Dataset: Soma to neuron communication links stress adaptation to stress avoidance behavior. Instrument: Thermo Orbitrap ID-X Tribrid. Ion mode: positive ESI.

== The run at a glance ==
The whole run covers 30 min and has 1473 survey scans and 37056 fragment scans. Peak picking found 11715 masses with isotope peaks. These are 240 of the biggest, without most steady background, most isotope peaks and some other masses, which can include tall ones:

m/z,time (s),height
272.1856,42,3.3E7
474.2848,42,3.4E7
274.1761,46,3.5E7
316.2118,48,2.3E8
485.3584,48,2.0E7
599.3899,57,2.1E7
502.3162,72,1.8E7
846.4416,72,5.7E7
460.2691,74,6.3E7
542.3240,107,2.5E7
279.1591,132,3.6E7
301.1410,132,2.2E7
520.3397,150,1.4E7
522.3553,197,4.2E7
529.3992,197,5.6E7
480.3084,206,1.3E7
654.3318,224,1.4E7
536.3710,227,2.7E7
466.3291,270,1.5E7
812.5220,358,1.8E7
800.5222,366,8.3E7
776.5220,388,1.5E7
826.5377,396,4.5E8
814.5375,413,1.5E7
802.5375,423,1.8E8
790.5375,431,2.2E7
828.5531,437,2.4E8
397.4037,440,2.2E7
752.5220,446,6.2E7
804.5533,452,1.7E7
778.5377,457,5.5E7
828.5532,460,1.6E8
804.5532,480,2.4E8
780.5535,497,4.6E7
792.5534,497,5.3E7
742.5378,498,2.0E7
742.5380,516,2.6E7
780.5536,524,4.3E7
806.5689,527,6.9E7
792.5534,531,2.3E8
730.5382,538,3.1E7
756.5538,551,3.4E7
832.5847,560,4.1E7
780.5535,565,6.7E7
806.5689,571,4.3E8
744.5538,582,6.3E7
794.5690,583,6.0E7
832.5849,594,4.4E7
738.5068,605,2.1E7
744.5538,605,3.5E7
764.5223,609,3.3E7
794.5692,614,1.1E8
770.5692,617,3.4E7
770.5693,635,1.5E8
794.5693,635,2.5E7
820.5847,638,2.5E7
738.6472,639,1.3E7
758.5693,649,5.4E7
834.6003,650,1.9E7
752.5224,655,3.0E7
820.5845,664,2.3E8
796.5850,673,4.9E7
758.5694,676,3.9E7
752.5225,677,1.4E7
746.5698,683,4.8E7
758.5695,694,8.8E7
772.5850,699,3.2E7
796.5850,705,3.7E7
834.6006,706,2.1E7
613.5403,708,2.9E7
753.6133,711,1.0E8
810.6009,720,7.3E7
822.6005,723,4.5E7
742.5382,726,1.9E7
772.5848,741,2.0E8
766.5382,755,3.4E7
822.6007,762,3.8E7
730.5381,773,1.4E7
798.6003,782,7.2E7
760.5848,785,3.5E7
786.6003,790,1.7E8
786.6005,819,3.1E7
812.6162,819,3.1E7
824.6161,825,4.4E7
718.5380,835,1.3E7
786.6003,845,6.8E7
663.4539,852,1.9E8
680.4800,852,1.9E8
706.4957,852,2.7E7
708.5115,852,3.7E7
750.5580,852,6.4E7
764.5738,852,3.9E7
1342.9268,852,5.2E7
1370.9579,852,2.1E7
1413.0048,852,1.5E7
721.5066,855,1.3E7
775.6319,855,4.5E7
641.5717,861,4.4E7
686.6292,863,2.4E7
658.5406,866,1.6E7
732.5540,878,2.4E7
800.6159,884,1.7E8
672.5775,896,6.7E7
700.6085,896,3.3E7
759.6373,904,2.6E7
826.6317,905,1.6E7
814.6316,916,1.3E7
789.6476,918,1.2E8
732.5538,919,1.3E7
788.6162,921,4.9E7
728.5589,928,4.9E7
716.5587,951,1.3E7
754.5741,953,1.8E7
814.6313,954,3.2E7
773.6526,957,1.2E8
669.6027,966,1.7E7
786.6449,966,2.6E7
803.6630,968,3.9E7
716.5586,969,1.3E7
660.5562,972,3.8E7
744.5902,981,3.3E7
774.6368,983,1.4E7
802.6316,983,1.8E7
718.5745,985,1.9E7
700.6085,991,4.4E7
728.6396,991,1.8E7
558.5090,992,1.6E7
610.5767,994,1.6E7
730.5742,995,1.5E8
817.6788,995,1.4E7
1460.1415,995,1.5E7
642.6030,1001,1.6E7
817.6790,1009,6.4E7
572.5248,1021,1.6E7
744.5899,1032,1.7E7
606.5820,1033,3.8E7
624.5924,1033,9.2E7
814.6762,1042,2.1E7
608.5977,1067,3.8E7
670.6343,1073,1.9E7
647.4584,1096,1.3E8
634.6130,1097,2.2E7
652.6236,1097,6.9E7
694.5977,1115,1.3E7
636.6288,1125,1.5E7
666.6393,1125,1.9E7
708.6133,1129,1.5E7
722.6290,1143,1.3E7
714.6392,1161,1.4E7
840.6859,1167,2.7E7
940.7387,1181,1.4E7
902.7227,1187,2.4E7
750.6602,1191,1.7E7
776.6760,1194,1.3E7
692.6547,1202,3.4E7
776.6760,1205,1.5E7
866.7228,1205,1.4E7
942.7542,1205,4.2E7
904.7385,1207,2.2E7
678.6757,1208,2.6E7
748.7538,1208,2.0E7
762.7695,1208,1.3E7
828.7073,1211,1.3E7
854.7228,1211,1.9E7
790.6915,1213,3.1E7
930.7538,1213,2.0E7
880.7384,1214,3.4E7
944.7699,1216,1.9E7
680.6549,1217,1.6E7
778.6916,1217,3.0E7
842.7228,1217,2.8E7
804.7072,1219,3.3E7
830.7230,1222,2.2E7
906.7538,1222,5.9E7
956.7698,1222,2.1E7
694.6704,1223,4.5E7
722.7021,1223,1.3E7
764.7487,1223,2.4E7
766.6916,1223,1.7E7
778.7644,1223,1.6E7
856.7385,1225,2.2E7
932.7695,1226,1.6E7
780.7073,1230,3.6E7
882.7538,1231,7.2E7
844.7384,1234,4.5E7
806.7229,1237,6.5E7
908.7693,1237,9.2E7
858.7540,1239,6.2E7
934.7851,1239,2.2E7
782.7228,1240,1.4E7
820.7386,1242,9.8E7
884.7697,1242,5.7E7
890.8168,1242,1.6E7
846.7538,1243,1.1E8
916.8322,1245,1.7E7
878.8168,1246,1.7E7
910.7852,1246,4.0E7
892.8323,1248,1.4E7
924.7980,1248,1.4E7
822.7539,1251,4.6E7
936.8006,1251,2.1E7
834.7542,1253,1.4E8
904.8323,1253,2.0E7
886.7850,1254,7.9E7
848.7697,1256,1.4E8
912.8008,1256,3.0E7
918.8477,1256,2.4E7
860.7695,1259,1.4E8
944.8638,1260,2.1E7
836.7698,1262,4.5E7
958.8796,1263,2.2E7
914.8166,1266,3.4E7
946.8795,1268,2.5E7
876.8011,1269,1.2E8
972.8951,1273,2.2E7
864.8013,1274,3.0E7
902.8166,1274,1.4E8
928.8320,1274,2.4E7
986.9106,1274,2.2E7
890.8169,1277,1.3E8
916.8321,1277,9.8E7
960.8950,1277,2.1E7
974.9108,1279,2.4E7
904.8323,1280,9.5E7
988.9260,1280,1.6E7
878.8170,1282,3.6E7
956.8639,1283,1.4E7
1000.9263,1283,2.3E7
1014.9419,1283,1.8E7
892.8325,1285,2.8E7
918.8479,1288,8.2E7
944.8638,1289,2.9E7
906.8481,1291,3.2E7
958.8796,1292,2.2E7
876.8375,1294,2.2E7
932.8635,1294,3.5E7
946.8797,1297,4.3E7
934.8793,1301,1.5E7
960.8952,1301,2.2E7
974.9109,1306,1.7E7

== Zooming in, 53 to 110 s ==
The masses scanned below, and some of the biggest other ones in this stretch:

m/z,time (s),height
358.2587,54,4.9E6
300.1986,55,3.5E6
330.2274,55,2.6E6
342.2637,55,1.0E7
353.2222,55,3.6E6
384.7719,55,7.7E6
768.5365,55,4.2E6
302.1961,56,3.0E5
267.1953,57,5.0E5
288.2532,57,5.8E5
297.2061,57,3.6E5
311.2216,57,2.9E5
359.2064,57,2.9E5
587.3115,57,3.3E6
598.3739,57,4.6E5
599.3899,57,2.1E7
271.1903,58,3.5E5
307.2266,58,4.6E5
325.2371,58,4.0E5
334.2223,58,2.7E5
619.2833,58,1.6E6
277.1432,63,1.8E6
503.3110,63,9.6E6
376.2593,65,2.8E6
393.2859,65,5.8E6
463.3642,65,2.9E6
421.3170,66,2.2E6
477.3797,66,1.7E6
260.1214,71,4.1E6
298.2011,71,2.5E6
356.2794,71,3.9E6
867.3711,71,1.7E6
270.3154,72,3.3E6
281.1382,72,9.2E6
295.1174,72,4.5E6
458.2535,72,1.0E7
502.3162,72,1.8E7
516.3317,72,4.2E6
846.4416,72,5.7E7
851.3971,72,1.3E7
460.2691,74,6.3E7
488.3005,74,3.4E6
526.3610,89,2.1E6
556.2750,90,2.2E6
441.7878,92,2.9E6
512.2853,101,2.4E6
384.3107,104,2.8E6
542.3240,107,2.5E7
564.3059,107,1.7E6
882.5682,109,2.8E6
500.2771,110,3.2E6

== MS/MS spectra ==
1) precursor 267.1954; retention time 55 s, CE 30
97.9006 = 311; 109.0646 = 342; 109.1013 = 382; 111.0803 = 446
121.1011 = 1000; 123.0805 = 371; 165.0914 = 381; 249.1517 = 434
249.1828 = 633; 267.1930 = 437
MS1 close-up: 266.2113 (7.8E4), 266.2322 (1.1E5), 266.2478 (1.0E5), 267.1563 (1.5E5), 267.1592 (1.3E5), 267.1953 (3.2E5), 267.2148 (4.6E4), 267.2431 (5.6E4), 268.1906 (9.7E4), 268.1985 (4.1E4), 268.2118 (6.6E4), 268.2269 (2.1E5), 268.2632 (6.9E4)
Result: Composition C16H27O3+; not identified further.
Annotated peaks:
  109.0646: C7H9O+ loss of C9H18O2
  109.1013: C8H13+ loss of C8H14O3
  111.0803: C7H11O+ loss of C9H16O2
  121.1011: C9H13+ loss of C7H14O3
  123.0805: C8H11O+ loss of C8H16O2
  165.0914: C10H13O2+ loss of C6H14O
  267.1930: C16H27O3+ (precursor)

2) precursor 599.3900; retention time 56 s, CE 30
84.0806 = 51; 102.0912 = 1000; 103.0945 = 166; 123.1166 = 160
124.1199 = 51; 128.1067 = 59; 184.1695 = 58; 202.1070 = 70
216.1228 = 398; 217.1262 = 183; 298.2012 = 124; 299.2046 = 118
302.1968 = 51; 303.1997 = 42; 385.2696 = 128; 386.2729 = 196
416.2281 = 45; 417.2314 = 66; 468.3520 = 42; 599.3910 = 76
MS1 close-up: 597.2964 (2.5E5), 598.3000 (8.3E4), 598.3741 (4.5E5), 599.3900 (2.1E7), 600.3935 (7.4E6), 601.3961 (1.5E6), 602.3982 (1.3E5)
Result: By mass alone: 128.1067 C7H14NO+, 123.1166 C9H15+, 102.0912 C5H12NO+, 84.0806 C5H10N+. No confident formula. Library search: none.

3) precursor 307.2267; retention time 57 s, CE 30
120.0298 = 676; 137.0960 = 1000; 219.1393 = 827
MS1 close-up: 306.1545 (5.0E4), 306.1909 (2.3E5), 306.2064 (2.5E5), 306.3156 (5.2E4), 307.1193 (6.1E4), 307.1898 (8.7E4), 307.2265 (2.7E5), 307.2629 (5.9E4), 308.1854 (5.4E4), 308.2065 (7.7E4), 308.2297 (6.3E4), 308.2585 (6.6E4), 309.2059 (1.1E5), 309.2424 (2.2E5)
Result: Tentative composition C19H31O3+.

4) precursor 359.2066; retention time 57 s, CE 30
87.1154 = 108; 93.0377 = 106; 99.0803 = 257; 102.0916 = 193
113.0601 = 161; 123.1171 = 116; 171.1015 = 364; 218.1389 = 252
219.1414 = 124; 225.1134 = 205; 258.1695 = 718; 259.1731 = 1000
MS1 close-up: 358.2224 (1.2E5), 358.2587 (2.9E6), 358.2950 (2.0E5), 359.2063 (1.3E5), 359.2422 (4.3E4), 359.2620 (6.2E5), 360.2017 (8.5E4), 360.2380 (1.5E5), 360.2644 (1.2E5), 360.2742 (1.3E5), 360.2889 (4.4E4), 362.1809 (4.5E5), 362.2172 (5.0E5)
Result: Tentative composition C18H31O7+. This ion alone may not settle the call. The spectrum may be mixed.

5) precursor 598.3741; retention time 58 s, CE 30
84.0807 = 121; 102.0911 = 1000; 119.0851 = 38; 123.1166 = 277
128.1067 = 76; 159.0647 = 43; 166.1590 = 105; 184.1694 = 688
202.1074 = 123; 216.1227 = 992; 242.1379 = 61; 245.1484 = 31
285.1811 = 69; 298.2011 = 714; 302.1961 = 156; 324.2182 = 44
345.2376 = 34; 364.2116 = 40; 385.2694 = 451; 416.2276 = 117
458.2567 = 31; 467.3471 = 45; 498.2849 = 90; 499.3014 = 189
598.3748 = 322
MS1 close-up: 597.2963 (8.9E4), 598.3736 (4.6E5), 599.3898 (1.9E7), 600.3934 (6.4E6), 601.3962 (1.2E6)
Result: By mass alone: 166.1590 C11H20N+, 128.1067 C7H14NO+, 123.1166 C9H15+, 102.0911 C5H12NO+, 84.0807 C5H10N+. No confident formula. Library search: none.

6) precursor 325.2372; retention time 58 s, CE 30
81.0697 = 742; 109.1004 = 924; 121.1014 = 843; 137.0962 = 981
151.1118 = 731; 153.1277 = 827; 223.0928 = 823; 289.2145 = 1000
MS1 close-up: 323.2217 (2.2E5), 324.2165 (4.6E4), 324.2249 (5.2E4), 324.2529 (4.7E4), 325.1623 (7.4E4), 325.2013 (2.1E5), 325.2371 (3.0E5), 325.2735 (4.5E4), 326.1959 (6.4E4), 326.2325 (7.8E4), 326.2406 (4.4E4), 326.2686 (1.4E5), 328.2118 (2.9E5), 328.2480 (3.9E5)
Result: Tentative composition C19H33O4+. The spectrum may be mixed.
Annotated peaks:
  81.0697: C6H9+
  109.1004: C8H13+
  121.1014: C9H13+
  137.0962: C9H13O+ loss of C10H20O3
  151.1118: C10H15O+ loss of C9H18O3
  153.1277: C10H17O+ loss of C9H16O3

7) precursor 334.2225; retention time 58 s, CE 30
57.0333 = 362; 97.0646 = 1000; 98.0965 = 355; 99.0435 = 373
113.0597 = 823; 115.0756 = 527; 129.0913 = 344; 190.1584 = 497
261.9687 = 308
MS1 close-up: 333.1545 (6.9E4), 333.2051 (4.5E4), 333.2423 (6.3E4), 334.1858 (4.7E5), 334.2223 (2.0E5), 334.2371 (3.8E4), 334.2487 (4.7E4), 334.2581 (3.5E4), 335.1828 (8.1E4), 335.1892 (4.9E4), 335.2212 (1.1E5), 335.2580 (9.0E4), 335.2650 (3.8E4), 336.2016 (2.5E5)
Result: Tentative composition C16H32NO6+. The spectrum may be mixed.
Annotated peaks:
  57.0333: C3H5O+
  97.0646: C6H9O+
  98.0965: C6H12N+
  99.0435: C5H7O2+
  113.0597: C6H9O2+
  115.0756: C6H11O2+
  129.0913: C7H13O2+
  190.1584: C13H20N+

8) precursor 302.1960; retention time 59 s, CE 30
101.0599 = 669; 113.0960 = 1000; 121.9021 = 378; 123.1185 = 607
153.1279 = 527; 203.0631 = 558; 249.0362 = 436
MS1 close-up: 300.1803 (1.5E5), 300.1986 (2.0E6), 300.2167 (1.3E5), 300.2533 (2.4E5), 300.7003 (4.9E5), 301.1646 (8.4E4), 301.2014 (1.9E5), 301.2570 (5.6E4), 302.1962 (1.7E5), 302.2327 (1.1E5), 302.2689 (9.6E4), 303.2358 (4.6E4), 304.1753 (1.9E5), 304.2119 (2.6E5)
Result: Tentative composition C15H28NO5+. The spectrum may be mixed.
Annotated peaks:
  101.0599: C5H9O2+
  113.0960: C7H13O+ loss of C8H15NO4
  153.1279: C10H17O+ loss of C5H11NO4

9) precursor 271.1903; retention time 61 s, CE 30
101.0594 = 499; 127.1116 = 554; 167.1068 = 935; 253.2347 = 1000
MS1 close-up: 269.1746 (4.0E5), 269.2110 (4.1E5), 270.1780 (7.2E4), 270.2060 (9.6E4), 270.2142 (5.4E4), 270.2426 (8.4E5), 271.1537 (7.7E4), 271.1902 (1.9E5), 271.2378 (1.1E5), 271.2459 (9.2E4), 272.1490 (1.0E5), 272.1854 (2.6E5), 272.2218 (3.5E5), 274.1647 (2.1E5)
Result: Tentative composition C15H27O4+. The spectrum may be mixed.
Annotated peaks:
  101.0594: C5H9O2+ loss of C10H18O2
  127.1116: C8H15O+ loss of C7H12O3
  167.1068: C10H15O2+ loss of C5H12O2

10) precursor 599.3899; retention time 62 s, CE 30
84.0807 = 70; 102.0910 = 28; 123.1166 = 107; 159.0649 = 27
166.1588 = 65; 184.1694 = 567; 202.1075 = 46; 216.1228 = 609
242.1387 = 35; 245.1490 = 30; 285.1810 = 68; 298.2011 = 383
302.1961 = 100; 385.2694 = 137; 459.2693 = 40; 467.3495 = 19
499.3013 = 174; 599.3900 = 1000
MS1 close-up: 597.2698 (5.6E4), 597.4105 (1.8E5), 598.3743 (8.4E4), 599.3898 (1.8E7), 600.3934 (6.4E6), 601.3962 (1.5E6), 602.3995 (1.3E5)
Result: Tentative formulas, best first: C31H55N2O9+, score 0.83. If C31H55N2O9+: peaks explained: 499.3013 C25H43N2O8+, 459.2693 C22H39N2O8+, 385.2694 C20H37N2O5+, 302.1961 C15H28NO5+, 298.2011 C16H28NO4+, 285.1810 C14H25N2O4+, 245.1490 C11H21N2O4+, 242.1387 C12H20NO4+, 216.1228 C10H18NO4+, 202.1075 C9H16NO4+, 184.1694 C11H22NO+, 166.1588 C11H20N+, 159.0649 C7H11O4+, 123.1166 C9H15+, 102.0910 C5H12NO+, 84.0807 C5H10N+. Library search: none.

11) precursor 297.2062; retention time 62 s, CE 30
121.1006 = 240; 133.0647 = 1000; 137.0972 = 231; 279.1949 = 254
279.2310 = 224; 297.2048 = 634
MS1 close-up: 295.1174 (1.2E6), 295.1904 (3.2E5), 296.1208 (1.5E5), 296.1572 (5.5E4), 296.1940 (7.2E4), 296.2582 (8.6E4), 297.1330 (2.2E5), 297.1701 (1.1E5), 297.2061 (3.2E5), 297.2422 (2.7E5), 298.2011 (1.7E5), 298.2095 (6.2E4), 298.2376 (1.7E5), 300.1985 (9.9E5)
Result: Tentative composition C17H29O4+. A better scan would help confirm this. The spectrum may be mixed.
Candidates for C17H28O4 [M+H]+, with the chance of each:
  22% 10-Deoxymethynolide, CCC1OC(=O)C(C)C(O)C(C)CC(C)C(=O)C=CC1C
  7% CC1CCC2C(C)C(C)OC3COC4(C)CCC1C32OO4
  3% CCCC1C(=O)C(C(=O)OC)C(C(C)C)C(C(C)C)C1=O
  68% not listed
Annotated peaks:
  121.1006: C9H13+ loss of C8H16O4
  133.0647: C9H9O+
  279.1949: C17H27O3+ loss of H2O
  297.2048: C17H29O4+ (precursor)

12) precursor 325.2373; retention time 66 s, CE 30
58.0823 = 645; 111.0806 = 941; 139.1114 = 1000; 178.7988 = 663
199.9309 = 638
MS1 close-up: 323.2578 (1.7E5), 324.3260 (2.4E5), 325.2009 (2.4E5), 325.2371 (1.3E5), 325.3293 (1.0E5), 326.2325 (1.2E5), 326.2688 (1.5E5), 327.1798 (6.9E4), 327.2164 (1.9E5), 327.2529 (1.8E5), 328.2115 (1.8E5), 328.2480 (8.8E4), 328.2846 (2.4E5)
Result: Composition C19H33O4+; not identified further. A better scan would help confirm this. The spectrum may be mixed.

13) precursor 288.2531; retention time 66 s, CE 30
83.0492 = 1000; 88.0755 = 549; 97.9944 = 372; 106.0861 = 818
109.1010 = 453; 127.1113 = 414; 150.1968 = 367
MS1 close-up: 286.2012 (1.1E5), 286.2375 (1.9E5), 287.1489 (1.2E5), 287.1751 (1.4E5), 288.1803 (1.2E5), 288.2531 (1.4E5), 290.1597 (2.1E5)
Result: Composition C16H34NO3+; not identified further.
Candidates for C16H33NO3 [M+H]+, with the chance of each:
  45% Lauryl diethanolamide, CCCCCCCCCCCC(=O)N(CCO)CCO
  55% not listed
Annotated peaks:
  83.0492: C5H7O+
  88.0755: C4H10NO+
  106.0861: C4H12NO2+ loss of C12H22O
  109.1010: C8H13+
  127.1113: C8H15O+ loss of C8H19NO2

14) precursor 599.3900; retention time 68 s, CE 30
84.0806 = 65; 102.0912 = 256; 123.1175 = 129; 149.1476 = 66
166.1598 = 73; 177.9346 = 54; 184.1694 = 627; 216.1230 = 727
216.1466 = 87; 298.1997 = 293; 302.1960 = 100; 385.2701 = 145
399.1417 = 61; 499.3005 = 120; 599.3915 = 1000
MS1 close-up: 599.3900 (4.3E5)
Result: By mass alone: 102.0912 C5H12NO+, 84.0806 C5H10N+. No confident formula. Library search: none.

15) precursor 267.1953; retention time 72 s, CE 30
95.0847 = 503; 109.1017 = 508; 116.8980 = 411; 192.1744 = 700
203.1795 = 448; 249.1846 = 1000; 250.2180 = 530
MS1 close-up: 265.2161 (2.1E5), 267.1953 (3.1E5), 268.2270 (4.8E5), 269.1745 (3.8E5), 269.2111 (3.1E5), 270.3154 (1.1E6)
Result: Composition C16H27O3+; not identified further.
Annotated peaks:
  95.0847: C7H11+ loss of C9H16O3
  109.1017: C8H13+ loss of C8H14O3
  203.1795: C15H23+ loss of CH2O2 + H2O
  249.1846: C16H25O2+ loss of H2O

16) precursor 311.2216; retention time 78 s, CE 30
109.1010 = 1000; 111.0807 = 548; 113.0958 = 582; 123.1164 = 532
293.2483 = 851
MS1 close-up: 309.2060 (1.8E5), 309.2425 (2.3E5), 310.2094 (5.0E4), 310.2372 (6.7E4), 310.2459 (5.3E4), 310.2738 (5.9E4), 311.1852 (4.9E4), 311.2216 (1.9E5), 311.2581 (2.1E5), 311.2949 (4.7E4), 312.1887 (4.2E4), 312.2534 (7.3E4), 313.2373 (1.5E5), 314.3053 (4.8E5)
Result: Tentative composition C18H31O4+. The spectrum may be mixed.
Annotated peaks:
  109.1010: C8H13+
  111.0807: C7H11O+
  113.0958: C7H13O+ loss of C11H18O3
  123.1164: C9H15+ loss of C9H16O4

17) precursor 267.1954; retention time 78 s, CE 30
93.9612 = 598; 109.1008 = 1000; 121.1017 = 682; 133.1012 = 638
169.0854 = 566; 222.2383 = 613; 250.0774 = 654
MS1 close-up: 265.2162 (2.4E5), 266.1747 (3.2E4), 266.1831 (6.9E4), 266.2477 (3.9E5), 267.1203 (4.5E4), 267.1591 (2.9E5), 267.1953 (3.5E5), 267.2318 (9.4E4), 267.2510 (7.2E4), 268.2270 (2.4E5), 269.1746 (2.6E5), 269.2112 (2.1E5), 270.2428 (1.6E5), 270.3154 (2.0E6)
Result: Tentative composition C16H27O3+. The spectrum may be mixed.
Candidates for C16H26O3 [M+H]+, with the chance of each:
  41% COC(=O)C=C(C)CCC=C(C)CCC1OC1(C)C
  59% not listed
Annotated peaks:
  109.1008: C8H13+ loss of C8H14O3
  121.1017: C9H13+ loss of C7H14O3
  133.1012: C10H13+ loss of C6H14O3
  169.0854: C9H13O3+ loss of C7H14

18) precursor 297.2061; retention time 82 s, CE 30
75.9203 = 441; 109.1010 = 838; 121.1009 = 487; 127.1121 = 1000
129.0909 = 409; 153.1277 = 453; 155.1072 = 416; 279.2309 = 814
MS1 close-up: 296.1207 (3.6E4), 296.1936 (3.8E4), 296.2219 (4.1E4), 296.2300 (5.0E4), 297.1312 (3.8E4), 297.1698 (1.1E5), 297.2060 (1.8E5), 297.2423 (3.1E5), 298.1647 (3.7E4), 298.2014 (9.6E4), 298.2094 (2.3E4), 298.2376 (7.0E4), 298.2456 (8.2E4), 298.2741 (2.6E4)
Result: Tentative composition C17H29O4+. The spectrum may be mixed.
Annotated peaks:
  109.1010: C8H13+ loss of C9H16O4
  121.1009: C9H13+ loss of C8H16O4
  127.1121: C8H15O+ loss of C9H14O3
  129.0909: C7H13O2+ loss of C10H16O2
  153.1277: C10H17O+ loss of C7H12O3
  155.1072: C9H15O2+ loss of C8H14O2

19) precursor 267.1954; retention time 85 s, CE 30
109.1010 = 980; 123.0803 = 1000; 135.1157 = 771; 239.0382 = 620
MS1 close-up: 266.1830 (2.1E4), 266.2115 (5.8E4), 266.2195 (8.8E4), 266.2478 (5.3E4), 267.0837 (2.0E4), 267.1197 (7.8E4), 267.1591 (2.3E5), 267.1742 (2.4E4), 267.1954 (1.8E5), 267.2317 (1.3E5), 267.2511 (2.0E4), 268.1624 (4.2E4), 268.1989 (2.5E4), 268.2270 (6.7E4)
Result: Tentative composition C16H27O3+. The spectrum may be mixed.
Candidates for C16H26O3 [M+H]+, with the chance of each:
  26% CC(=O)OC(C)CCC1=C(C)C(=O)CC(C)C1(C)C
  10% CC(=O)OC1CCC2(C)CC(=O)C(C)C2(C)C1(C)C
  64% not listed
Annotated peaks:
  109.1010: C8H13+ loss of C8H14O3
  123.0803: C8H11O+ loss of C8H16O2
  135.1157: C10H15+ loss of C6H12O3

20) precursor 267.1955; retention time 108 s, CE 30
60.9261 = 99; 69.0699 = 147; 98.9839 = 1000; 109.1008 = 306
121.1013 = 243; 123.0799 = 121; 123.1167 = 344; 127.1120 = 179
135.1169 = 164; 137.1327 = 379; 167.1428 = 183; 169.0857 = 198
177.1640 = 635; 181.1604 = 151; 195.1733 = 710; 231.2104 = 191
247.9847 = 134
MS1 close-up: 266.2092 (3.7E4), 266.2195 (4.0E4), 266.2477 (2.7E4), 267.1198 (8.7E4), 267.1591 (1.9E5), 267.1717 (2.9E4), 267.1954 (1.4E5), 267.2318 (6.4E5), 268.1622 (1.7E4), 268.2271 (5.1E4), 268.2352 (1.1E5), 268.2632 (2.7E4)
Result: Composition C16H27O3+; not identified further. The spectrum may be mixed.
Annotated peaks:
  69.0699: C5H9+ loss of C11H18O3
  109.1008: C8H13+ loss of C8H14O3
  121.1013: C9H13+ loss of C7H14O3
  123.0799: C8H11O+ loss of C8H16O2
  123.1167: C9H15+ loss of C7H12O3
  127.1120: C8H15O+ loss of C8H12O2
  135.1169: C10H15+ loss of C6H12O3
  137.1327: C10H17+ loss of C6H10O3
  167.1428: C11H19O+ loss of C5H8O2
  169.0857: C9H13O3+ loss of C7H14
  177.1640: C13H21+ loss of C3H6O3
  195.1733: C13H23O+ loss of C3H4O2

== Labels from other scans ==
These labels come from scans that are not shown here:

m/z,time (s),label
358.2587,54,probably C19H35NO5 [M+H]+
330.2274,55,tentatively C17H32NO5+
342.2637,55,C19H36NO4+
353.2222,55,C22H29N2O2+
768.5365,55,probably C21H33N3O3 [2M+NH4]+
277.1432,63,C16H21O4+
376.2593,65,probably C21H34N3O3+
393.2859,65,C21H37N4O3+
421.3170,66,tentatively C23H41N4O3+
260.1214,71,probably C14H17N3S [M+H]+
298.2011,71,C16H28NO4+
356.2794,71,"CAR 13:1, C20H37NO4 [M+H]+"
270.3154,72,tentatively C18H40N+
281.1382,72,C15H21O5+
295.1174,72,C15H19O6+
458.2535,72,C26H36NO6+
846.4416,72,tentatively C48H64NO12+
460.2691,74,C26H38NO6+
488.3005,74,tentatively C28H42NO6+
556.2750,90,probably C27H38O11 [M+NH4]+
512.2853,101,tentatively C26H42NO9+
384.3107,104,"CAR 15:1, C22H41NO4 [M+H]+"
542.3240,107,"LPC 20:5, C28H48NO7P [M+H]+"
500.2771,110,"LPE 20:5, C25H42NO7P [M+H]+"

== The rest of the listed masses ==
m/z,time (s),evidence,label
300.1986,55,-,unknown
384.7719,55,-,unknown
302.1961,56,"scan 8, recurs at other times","tentatively C15H28NO5+ (the spectrum may be mixed) (perhaps background, or a peak's tail)"
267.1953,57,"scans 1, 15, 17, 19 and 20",C16H27O3+
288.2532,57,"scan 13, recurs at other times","C16H34NO3+ (perhaps background, or a peak's tail)"
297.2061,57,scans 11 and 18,tentatively C17H29O4+ (the spectrum may be mixed)
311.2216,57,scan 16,tentatively C18H31O4+ (the spectrum may be mixed)
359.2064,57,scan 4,tentatively C18H31O7+ (the spectrum may be mixed)
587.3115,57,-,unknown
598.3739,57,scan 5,unknown
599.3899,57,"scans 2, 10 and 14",unknown
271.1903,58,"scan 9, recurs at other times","tentatively C15H27O4+ (the spectrum may be mixed) (perhaps background, or a peak's tail)"
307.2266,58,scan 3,tentatively C19H31O3+
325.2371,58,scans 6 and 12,tentatively C19H33O4+ (the spectrum may be mixed)
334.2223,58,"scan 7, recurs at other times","tentatively C16H32NO6+ (the spectrum may be mixed) (perhaps background, or a peak's tail)"
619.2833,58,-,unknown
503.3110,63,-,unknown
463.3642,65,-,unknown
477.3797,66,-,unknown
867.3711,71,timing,probably [M+K]+ of the molecule that gives 846.4416 (tentatively C48H60O12)
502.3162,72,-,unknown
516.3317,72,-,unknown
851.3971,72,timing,probably [M+Na]+ of the molecule that gives 846.4416 (tentatively C48H60O12)
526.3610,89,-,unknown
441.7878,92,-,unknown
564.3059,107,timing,probably [M+Na]+ of the molecule that gives 542.3240 (LPC 20:5)
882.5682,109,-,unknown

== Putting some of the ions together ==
- At 72 s, 3 masses probably come from one molecule, C48H60O12: 846.4416 [M+NH4]+, 851.3971 [M+Na]+ and 867.3711 [M+K]+.
- At 107 s, 2 masses probably come from one molecule, LPC 20:5 (C28H48NO7P): 542.3240 [M+H]+ and 564.3059 [M+Na]+.